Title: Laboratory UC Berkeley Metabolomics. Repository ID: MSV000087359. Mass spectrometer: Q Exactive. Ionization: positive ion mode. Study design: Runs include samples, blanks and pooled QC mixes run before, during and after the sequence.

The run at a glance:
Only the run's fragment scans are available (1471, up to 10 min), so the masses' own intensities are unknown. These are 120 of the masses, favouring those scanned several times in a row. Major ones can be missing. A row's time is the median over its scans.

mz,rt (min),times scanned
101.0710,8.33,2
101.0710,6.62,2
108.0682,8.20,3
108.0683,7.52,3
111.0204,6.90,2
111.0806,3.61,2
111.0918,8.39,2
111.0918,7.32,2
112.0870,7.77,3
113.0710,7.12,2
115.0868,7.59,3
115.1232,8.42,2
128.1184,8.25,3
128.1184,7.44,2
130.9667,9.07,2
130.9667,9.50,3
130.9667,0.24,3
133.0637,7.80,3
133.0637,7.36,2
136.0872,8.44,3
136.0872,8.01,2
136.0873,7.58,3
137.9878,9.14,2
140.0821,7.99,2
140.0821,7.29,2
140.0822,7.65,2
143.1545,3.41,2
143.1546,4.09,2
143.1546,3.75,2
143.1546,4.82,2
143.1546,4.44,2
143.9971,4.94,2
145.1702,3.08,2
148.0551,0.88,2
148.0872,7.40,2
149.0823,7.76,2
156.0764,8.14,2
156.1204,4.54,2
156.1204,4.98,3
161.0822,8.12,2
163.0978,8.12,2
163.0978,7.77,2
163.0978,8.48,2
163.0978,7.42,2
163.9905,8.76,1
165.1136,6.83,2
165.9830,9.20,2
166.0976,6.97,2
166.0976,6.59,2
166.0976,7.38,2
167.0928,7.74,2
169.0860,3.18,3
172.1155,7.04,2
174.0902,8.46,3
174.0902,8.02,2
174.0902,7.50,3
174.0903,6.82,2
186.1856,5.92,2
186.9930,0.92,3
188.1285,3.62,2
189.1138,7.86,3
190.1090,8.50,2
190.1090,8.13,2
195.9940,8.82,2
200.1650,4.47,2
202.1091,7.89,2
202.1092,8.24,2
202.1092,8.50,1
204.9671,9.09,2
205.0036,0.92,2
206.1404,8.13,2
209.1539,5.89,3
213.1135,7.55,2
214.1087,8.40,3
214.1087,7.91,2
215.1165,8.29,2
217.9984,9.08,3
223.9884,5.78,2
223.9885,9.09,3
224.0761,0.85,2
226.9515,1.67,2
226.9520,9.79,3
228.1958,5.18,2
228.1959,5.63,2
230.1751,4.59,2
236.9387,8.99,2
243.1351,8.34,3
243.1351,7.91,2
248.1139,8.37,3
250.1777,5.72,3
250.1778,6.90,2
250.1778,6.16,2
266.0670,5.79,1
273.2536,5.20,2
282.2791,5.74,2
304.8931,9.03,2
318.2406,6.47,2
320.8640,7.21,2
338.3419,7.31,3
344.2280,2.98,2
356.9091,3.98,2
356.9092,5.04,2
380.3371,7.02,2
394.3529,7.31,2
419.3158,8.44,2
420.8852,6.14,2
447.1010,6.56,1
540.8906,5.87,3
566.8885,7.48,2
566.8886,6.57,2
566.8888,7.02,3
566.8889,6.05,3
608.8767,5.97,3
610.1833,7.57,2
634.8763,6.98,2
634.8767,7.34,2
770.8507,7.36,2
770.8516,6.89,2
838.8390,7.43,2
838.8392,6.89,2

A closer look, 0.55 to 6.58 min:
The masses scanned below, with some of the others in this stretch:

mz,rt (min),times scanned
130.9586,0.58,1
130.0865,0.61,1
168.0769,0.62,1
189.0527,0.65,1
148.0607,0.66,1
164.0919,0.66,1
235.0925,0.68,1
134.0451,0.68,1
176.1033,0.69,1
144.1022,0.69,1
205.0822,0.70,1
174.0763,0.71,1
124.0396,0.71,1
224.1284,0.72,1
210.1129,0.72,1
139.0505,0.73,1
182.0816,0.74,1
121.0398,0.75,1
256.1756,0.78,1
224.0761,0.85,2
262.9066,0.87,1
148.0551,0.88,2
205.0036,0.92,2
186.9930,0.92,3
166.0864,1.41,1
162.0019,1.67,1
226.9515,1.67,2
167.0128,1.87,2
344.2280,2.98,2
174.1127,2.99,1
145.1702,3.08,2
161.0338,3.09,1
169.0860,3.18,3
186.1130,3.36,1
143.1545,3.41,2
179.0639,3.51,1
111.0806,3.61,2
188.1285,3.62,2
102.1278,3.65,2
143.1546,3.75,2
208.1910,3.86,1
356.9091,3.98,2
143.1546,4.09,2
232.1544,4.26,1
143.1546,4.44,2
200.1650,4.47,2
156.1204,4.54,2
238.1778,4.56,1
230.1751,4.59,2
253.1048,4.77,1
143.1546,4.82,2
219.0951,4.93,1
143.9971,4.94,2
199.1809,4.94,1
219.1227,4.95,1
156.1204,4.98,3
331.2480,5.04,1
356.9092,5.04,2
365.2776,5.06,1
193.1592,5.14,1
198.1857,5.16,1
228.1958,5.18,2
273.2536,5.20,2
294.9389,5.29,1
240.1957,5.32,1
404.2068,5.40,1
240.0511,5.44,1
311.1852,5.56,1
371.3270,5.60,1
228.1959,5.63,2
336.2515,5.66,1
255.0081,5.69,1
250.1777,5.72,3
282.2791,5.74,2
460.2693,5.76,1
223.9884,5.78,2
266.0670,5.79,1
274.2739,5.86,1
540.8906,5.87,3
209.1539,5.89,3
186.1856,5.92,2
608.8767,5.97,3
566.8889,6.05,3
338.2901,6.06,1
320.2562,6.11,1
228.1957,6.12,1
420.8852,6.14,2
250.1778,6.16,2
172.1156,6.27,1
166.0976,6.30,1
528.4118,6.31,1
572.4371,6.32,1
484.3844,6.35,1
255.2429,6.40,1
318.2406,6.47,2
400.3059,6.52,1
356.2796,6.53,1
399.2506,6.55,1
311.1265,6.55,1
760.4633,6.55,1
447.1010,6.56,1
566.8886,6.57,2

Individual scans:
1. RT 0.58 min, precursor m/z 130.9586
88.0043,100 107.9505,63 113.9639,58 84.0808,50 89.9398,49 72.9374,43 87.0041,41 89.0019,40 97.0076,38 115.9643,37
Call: Not annotated.

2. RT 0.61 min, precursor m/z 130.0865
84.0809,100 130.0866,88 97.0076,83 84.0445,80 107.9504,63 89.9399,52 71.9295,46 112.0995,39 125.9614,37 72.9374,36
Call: Ion C6H12NO2+, likely [M+H]+ of C6H11NO2; structure open.

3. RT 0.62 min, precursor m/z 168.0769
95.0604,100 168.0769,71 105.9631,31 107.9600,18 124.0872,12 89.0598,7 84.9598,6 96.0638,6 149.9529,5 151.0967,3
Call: [M+H]+ of C7H9N3O2; best candidate, uncertain: Spinacine, O=C(O)C1Cc2[nH]cnc2CN1. A better scan would help confirm this.
Peak formulas, by exact mass: 168.0769: C7H10N3O2+ precursor | 124.0872: C6H10N3+ | 95.0604: C5H7N2+
Structure candidates for C7H9N3O2 [M+H]+, most likely first: Spinacine, O=C(O)C1Cc2[nH]cnc2CN1 (53%) | O=C(O)C1NCCc2[nH]cnc21 (6%) | other (41%)

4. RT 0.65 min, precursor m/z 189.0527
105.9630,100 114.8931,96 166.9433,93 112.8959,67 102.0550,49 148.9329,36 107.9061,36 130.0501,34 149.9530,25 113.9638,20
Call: The ion is C6H14KO4+. This ion alone may not settle the call. Much of the strong signal is not assigned to this ion.

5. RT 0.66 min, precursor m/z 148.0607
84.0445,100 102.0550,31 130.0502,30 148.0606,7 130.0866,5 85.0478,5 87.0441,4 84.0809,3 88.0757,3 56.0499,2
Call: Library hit: glutamic acid; C5H9NO4; [M+H]+; NC(CCC(=O)O)C(=O)O.
Peak formulas, by exact mass: 148.0606: C5H10NO4+ precursor | 130.0502: C5H8NO3+ | 102.0550: C4H8NO2+ | 84.0445: C4H6NO+ | 56.0499: C3H6N+

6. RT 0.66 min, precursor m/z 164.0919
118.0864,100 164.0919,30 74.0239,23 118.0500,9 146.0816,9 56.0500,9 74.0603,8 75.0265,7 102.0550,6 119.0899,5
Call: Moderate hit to Bicine, C(CO)N(CCO)CC(=O)O; C6H13NO4 as [M+H]+. The formula is firmer than the structure. Could also be CC(NC(C)C(O)O)C(=O)O.
Peak formulas, by exact mass: 164.0919: C6H14NO4+ precursor | 146.0816: C6H12NO3+ | 118.0864: C5H12NO2+ | 102.0550: C4H8NO2+ | 74.0603: C3H8NO+ | 56.0500: C3H6N+

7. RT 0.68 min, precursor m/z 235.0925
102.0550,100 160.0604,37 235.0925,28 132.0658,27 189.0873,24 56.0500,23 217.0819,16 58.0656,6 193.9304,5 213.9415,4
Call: Likely Ethylenediaminetriacetic acid, O=C(O)CNCCN(CC(=O)O)CC(=O)O (C8H14N2O6, [M+H]+).
Peak formulas, by exact mass: 235.0925: C8H15N2O6+ precursor | 217.0819: C8H13N2O5+ | 189.0873: C7H13N2O4+ | 160.0604: C6H10NO4+ (*CCN(CC(=O)O)CC(=O)O) | 132.0658: C5H10NO3+ | 102.0550: C4H8NO2+ (*CCNCC(=O)O) | 58.0656: C3H8N+ | 56.0500: C3H6N+
Structure candidates for C8H14N2O6 [M+H]+, most likely first: Ethylenediaminetriacetic acid, O=C(O)CNCCN(CC(=O)O)CC(=O)O (70%) | other (30%)

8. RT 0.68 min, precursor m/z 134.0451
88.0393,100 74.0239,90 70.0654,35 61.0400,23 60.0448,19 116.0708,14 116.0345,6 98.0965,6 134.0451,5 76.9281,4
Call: [M+H]+ of C4H7NO4. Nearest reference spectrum Aspartic acid, NC(CC(=O)O)C(=O)O; the fit is partial, so an isomer is as likely.
Peak formulas, by exact mass: 134.0451: C4H8NO4+ precursor | 116.0345: C4H6NO3+ | 88.0393: C3H6NO2+ | 74.0239: C2H4NO2+

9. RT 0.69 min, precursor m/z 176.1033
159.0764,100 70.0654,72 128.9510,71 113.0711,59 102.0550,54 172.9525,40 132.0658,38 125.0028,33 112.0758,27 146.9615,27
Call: Ion C6H14N3O3+, likely [M+H]+ of C6H13N3O3; structure open.
Peak formulas, by exact mass: 159.0764: C6H11N2O3+ | 132.0658: C5H10NO3+ | 113.0711: C5H9N2O+ | 102.0550: C4H8NO2+ | 70.0654: C4H8N+
Structure candidates for C6H13N3O3 [M+H]+, most likely first: Citrulline, NC(=O)NCCCC(N)C(=O)O (35%) | other (65%)

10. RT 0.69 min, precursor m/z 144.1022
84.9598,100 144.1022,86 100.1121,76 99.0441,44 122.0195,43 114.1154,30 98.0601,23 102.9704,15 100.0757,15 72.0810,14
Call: Tentative composition C7H14NO2+.

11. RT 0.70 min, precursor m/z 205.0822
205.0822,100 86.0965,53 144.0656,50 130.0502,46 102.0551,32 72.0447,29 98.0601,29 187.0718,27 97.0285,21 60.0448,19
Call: The ion is C7H13N2O5+.
Peak formulas, by exact mass: 205.0822: C7H13N2O5+ precursor | 187.0718: C7H11N2O4+ | 144.0656: C6H10NO3+ | 130.0502: C5H8NO3+ | 102.0551: C4H8NO2+ | 98.0601: C5H8NO+ | 97.0285: C5H5O2+ | 86.0965: C5H12N+ | 72.0447: C3H6NO+ | 60.0448: C2H6NO+

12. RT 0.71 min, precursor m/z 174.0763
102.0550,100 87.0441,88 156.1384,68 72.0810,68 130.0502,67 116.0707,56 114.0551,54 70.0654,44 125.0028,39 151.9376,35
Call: Ion C7H12NO4+, likely [M+H]+ of C7H11NO4; structure open.
Peak formulas, by exact mass: 130.0502: C5H8NO3+ | 116.0707: C5H10NO2+ | 114.0551: C5H8NO2+ | 102.0550: C4H8NO2+ | 87.0441: C4H7O2+ | 72.0810: C4H10N+ | 70.0654: C4H8N+

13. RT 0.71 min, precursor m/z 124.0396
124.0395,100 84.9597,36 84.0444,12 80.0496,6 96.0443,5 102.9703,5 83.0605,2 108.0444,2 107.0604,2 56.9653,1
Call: The ion is C6H6NO2+. A better scan would help confirm this.

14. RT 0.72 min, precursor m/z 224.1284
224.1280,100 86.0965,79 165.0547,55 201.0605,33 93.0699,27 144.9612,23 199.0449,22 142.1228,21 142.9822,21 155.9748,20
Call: Tentative composition C12H18NO3+.

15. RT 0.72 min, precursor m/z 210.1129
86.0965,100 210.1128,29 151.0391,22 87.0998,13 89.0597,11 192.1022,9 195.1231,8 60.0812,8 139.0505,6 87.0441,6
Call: Tentative composition C11H16NO3+.
Peak formulas, by exact mass: 210.1128: C11H16NO3+ precursor | 192.1022: C11H14NO2+ | 151.0391: C8H7O3+ | 87.0441: C4H7O2+ | 86.0965: C5H12N+ | 60.0812: C3H10N+

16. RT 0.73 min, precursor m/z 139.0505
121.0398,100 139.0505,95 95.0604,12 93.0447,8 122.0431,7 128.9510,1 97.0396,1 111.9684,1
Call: C6H6N2O2, seen as [M+H]+. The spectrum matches Urocanic acid, O=C(O)C=Cc1cnc[nH]1 (MSI level 2).
Peak formulas, by exact mass: 139.0505: C6H7N2O2+ precursor | 121.0398: C6H5N2O+ | 97.0396: C4H5N2O+ | 95.0604: C5H7N2+ | 93.0447: C5H5N2+

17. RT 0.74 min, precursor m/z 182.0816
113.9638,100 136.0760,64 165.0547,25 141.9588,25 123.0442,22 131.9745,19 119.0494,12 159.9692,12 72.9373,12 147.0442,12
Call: The ion is C9H12NO3+. Much of the strong signal is not assigned to this ion.

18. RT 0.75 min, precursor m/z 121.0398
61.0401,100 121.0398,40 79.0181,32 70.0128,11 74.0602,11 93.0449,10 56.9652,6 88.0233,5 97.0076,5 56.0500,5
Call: Tentative composition C6H5N2O+.

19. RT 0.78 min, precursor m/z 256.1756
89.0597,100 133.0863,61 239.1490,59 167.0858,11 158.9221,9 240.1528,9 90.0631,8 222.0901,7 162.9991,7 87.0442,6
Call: The ion is C10H26NO6+. This ion alone may not settle the call.
Peak formulas, by exact mass: 239.1490: C10H23O6+ | 133.0863: C6H13O3+ | 89.0597: C4H9O2+ | 87.0442: C4H7O2+

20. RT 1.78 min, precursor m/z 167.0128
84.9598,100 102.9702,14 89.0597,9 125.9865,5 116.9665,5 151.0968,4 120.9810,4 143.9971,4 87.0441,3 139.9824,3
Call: Reads as inorganic or metal-containing ion.

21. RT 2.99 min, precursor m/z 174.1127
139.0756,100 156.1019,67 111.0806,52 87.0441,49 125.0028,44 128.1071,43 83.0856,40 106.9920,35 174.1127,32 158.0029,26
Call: The ion is C8H16NO3+.
Peak formulas, by exact mass: 174.1127: C8H16NO3+ precursor | 156.1019: C8H14NO2+ | 139.0756: C8H11O2+ | 128.1071: C7H14NO+ | 111.0806: C7H11O+ | 87.0441: C4H7O2+ | 83.0856: C6H11+

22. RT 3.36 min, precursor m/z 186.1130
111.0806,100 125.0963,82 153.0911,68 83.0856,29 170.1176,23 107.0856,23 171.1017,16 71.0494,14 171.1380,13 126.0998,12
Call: The ion is C9H16NO3+.
Peak formulas, by exact mass: 125.0963: C8H13O+ | 111.0806: C7H11O+ | 107.0856: C8H11+ | 83.0856: C6H11+ | 71.0494: C4H7O+

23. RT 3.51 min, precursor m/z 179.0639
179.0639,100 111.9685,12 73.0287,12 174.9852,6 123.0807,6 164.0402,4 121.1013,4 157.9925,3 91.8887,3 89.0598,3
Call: Unassigned.

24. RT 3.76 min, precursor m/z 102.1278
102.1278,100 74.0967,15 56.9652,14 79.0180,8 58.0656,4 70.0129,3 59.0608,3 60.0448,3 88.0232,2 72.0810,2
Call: [M+H]+ of C6H15N; best candidate, uncertain: Triethylamine, CCN(CC)CC.

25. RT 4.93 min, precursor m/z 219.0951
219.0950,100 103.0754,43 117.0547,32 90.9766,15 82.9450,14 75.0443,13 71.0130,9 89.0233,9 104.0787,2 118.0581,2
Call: By mass alone: 75.0443 C3H7O2+.

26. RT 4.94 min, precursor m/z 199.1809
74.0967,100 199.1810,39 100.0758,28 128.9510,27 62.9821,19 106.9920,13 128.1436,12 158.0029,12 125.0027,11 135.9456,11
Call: Ion C11H23N2O+, likely [M+H]+ of C11H22N2O; structure open.
Peak formulas, by exact mass: 199.1810: C11H23N2O+ precursor | 128.1436: C8H18N+ | 100.0758: C5H10NO+ | 74.0967: C4H12N+
Structure candidates for C11H22N2O [M+H]+, most likely first: 3-cyclohexyl-1,1-diethylurea, CCN(CC)C(=O)NC1CCCCC1 (45%) | other (55%)

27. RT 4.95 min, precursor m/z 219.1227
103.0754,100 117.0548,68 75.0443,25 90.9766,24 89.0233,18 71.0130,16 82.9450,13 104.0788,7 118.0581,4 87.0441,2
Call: Ion C10H19O5+, likely [M+H]+ of C10H18O5; structure open.
Peak formulas, by exact mass: 117.0548: C5H9O3+ | 103.0754: C5H11O2+ | 89.0233: C3H5O3+ | 75.0443: C3H7O2+ | 71.0130: C3H3O2+
Structure candidates for C10H18O5 [M+H]+, most likely first: diethyl 2-ethoxy-2-methylpropanedioate, CCOC(=O)C(C)(OCC)C(=O)OCC (7%) | ethyl 4,4-diethoxy-2-oxobutanoate, CCOC(=O)C(=O)CC(OCC)OCC (7%) | ethyl 4,4-diethoxy-3-oxobutanoate, CCOC(=O)CC(=O)C(OCC)OCC (4%) | other (82%)

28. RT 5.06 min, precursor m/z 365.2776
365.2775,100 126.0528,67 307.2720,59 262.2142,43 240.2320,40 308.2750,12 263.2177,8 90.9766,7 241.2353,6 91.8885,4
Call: [M+Na]+ of C19H38N2O3: Lauramidopropyl betaine, CCCCCCCCCCCC(=O)NCCC[N+](C)(C)CC(=O)[O-], or an isomer much like it.
Peak formulas, by exact mass: 365.2775: C19H38N2NaO3+ precursor | 307.2720: C17H36N2NaO+ | 262.2142: C15H29NNaO+ | 240.2320: C15H30NO+ | 126.0528: C4H9NNaO2+

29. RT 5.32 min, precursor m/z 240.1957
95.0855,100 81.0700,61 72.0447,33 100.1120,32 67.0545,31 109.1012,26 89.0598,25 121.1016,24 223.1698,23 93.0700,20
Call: The ion is C14H26NO2+.
Peak formulas, by exact mass: 223.1698: C14H23O2+ | 121.1016: C9H13+ | 109.1012: C8H13+ | 95.0855: C7H11+ | 93.0700: C7H9+ | 81.0700: C6H9+ | 67.0545: C5H7+

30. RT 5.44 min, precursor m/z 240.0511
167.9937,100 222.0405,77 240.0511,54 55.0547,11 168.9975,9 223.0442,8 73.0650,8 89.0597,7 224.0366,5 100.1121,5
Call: Ion C11H14NOS2+, likely [M+H]+ of C11H13NOS2; structure open.
Peak formulas, by exact mass: 240.0511: C11H14NOS2+ precursor | 222.0405: C11H12NS2+ | 167.9937: C7H6NS2+ | 73.0650: C4H9O+ | 55.0547: C4H7+
Structure candidates for C11H13NOS2 [M+H]+, most likely first: 3-(1,3-benzothiazol-2-ylsulfanyl)butan-2-ol, CC(O)C(C)Sc1nc2ccccc2s1 (23%) | 1-(1,3-benzothiazol-2-ylsulfanyl)butan-2-ol, CCC(O)CSc1nc2ccccc2s1 (16%) | 4-(1,3-benzothiazol-2-ylsulfanyl)butan-2-ol, CC(O)CCSc1nc2ccccc2s1 (5%) | other (56%)

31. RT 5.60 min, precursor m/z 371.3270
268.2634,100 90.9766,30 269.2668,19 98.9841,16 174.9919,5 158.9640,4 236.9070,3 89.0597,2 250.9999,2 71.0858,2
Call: The ion is C21H43N2O3+.
Peak formulas, by exact mass: 268.2634: C17H34NO+

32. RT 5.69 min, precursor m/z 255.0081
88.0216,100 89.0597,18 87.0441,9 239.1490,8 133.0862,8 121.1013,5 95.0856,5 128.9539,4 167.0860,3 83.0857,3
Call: Ion C10H11N2S3+, likely [M+H]+ of C10H10N2S3; structure open. Likely class: Benzothiazoles.
Peak formulas, by exact mass: 88.0216: C3H6NS+
Structure candidates for C10H10N2S3 [M+H]+, most likely first: 1,3-benzothiazol-2-yl N,N-dimethylcarbamodithioate, CN(C)C(=S)Sc1nc2ccccc2s1 (38%) | other (62%)

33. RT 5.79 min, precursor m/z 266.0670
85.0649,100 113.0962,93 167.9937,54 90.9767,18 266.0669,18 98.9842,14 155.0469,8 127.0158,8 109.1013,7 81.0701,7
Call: By mass alone: 81.0701 C6H9+. Ranked ion formulas (unconfirmed): C13H16NOS2+, score 0.27.

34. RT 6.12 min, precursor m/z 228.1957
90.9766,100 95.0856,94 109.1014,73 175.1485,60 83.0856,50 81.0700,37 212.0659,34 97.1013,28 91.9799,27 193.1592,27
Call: The ion is C13H26NO2+.
Peak formulas, by exact mass: 193.1592: C13H21O+ | 175.1485: C13H19+ | 109.1014: C8H13+ | 97.1013: C7H13+ | 95.0856: C7H11+ | 83.0856: C6H11+ | 81.0700: C6H9+

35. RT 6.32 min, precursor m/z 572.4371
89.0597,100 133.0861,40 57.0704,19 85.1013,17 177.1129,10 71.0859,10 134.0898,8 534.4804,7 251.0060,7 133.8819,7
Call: Ion C28H62NO10+, likely [M+NH4]+ of C28H58O10; structure open.
Peak formulas, by exact mass: 177.1129: C8H17O4+ | 133.0861: C6H13O3+ | 89.0597: C4H9O2+ | 85.1013: C6H13+ | 71.0859: C5H11+ | 57.0704: C4H9+
Structure candidates for C28H58O10 [M+NH4]+, most likely first: CCCCCCCCCCOCCOCCOCCOCCOCCOCCOCCOCCOCCO (53%) | CC(C)CCCCCCCOCCOCCOCCOCCOCCOCCOCCOCCOCCO (4%) | other (43%)

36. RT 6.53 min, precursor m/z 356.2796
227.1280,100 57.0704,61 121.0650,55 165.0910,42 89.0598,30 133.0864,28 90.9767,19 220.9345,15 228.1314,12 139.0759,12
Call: Likely CC(C)(C)CC(C)(C)c1ccc(OCCOCCOCCO)cc1 (C20H34O4, [M+NH4]+).
Peak formulas, by exact mass: 227.1280: C12H19O4+ (*c1ccc(OCCOCCOCCO)cc1) | 165.0910: C10H13O2+ | 139.0759: C8H11O2+ | 121.0650: C8H9O+ | 57.0704: C4H9+ (*C(C)(C)C)
Structure candidates for C20H34O4 [M+NH4]+, most likely first: CC(C)(C)CC(C)(C)c1ccc(OCCOCCOCCO)cc1 (71%) | other (29%)

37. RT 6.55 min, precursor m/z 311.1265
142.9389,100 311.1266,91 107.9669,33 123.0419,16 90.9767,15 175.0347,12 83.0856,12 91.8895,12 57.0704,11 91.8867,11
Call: By mass alone: 83.0856 C6H11+, 57.0704 C4H9+.

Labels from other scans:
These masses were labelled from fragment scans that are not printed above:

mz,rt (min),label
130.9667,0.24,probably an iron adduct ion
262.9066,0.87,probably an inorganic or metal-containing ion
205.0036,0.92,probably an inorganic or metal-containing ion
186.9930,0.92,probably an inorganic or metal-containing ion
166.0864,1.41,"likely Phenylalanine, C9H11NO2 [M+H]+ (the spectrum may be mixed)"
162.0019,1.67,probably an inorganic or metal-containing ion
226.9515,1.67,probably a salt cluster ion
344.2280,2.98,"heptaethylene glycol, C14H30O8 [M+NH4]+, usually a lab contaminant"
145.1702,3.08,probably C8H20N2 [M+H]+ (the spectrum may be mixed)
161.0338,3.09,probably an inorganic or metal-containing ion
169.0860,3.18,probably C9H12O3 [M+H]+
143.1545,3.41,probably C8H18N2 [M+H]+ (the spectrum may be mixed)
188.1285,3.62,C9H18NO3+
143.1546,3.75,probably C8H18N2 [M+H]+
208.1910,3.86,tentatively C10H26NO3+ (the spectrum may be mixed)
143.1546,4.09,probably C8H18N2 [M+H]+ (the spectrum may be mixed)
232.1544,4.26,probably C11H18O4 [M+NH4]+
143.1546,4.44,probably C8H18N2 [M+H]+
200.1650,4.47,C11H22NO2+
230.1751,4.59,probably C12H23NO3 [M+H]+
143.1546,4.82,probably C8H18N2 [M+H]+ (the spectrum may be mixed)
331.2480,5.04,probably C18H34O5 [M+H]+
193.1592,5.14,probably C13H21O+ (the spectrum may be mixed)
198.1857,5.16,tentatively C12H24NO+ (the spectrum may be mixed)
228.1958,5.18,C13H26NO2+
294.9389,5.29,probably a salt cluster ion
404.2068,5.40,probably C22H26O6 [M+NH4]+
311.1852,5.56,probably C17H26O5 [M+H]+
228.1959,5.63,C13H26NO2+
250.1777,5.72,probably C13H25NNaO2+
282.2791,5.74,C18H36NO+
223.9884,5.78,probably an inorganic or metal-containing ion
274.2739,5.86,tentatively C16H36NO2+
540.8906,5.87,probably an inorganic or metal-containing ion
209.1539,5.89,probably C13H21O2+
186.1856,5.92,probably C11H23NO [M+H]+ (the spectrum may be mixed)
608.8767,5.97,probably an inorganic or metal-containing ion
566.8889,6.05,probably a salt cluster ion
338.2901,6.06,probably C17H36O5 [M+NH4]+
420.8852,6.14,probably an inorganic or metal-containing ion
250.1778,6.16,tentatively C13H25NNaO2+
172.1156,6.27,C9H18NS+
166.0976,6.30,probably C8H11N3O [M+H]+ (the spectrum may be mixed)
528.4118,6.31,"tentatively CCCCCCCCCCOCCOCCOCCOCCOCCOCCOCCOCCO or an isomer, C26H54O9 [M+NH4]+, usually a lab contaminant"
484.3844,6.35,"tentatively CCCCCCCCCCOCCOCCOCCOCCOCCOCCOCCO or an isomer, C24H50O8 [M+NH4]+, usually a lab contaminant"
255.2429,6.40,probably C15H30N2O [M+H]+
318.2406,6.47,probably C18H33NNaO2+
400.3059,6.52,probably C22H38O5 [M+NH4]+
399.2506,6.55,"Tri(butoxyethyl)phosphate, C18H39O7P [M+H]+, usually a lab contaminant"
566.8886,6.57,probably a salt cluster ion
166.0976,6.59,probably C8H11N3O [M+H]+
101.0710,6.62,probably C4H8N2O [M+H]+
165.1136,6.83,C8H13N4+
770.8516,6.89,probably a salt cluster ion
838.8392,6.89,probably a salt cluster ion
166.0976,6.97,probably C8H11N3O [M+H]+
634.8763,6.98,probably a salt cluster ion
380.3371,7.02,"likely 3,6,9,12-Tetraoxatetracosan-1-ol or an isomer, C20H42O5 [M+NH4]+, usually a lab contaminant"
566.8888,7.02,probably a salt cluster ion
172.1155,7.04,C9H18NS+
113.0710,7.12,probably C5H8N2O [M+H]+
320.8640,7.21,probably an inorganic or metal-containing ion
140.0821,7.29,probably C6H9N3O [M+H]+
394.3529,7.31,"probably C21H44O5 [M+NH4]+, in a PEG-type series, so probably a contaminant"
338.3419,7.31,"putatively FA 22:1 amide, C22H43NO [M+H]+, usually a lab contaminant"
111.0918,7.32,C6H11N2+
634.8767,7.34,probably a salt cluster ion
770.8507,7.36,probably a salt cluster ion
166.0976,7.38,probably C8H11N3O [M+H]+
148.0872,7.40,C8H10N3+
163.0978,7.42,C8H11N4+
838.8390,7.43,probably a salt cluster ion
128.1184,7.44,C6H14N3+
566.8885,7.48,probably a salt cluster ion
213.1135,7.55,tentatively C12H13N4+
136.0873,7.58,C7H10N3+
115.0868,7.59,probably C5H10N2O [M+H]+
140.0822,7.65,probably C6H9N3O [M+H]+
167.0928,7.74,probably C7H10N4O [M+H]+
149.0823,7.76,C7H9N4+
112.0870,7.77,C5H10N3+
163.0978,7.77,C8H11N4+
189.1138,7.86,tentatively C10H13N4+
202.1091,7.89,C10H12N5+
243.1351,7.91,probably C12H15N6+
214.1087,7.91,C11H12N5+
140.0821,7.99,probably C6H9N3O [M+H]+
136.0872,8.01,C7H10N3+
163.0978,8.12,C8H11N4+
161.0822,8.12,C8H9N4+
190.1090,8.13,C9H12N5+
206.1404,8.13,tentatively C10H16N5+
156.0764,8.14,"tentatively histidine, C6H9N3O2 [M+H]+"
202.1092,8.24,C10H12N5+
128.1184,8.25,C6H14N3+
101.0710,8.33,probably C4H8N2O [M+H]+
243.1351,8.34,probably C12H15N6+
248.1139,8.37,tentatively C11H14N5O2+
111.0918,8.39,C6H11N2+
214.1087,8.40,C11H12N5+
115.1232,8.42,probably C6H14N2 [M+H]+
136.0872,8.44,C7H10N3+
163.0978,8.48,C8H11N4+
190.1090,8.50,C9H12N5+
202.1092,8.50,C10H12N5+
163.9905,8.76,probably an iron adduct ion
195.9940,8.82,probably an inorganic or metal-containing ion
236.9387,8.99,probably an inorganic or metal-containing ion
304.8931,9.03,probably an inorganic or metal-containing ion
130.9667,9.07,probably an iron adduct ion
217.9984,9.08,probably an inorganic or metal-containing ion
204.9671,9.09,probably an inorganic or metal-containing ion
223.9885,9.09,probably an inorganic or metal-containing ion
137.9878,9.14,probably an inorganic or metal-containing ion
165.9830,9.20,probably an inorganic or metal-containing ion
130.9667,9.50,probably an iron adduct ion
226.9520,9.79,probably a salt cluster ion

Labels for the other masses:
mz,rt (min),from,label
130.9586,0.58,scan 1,no label
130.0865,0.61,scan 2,probably C6H11NO2 [M+H]+
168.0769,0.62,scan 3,"tentatively Spinacine, C7H9N3O2 [M+H]+"
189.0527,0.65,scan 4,probably C6H14KO4+ (the spectrum may be mixed)
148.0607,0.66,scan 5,"putatively glutamic acid, C5H9NO4 [M+H]+"
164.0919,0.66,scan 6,"tentatively Bicine or an isomer, C6H13NO4 [M+H]+, usually a lab contaminant"
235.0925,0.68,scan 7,"likely Ethylenediaminetriacetic acid, C8H14N2O6 [M+H]+"
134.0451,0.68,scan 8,"tentatively Aspartic acid or an isomer, C4H7NO4 [M+H]+"
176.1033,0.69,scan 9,probably C6H13N3O3 [M+H]+
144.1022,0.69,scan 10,tentatively C7H14NO2+
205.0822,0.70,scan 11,C7H13N2O5+
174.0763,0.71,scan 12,probably C7H11NO4 [M+H]+
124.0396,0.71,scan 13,probably C6H6NO2+
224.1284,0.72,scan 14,tentatively C12H18NO3+
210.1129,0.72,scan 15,tentatively C11H16NO3+
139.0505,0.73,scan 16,"putatively Urocanic acid, C6H6N2O2 [M+H]+"
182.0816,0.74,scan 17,probably C9H12NO3+ (the spectrum may be mixed)
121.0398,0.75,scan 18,tentatively C6H5N2O+
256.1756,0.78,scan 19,probably C10H26NO6+
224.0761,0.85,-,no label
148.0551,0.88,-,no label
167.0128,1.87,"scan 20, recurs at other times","probably an inorganic or metal-containing ion (perhaps background, or a peak's tail)"
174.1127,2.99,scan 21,C8H16NO3+
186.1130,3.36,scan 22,C9H16NO3+
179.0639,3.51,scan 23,no label
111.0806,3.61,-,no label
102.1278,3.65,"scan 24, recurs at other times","tentatively Triethylamine, C6H15N [M+H]+, usually a lab contaminant (perhaps background, or a peak's tail)"
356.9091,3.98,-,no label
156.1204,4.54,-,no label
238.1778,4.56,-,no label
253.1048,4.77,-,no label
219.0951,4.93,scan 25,no label
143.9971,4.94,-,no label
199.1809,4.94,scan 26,probably C11H22N2O [M+H]+
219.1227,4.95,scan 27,probably C10H18O5 [M+H]+
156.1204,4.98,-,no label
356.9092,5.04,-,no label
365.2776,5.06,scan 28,"Lauramidopropyl betaine or an isomer, C19H38N2O3 [M+Na]+, usually a lab contaminant"
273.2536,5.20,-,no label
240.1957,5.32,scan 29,C14H26NO2+
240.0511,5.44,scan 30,probably C11H13NOS2 [M+H]+
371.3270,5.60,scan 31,C21H43N2O3+
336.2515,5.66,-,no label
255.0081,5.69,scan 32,probably C10H10N2S3 [M+H]+
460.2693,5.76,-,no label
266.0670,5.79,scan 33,no label
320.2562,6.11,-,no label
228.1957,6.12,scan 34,C13H26NO2+
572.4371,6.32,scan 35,probably C28H58O10 [M+NH4]+
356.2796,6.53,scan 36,"likely CC(C)(C)CC(C)(C)c1ccc(OCCOCCOCCO)cc1, C20H34O4 [M+NH4]+, usually a lab contaminant"
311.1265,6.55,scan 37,no label
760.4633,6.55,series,"probably an ethoxylated polymer, one of a series 44.026 Da apart in neutral mass"
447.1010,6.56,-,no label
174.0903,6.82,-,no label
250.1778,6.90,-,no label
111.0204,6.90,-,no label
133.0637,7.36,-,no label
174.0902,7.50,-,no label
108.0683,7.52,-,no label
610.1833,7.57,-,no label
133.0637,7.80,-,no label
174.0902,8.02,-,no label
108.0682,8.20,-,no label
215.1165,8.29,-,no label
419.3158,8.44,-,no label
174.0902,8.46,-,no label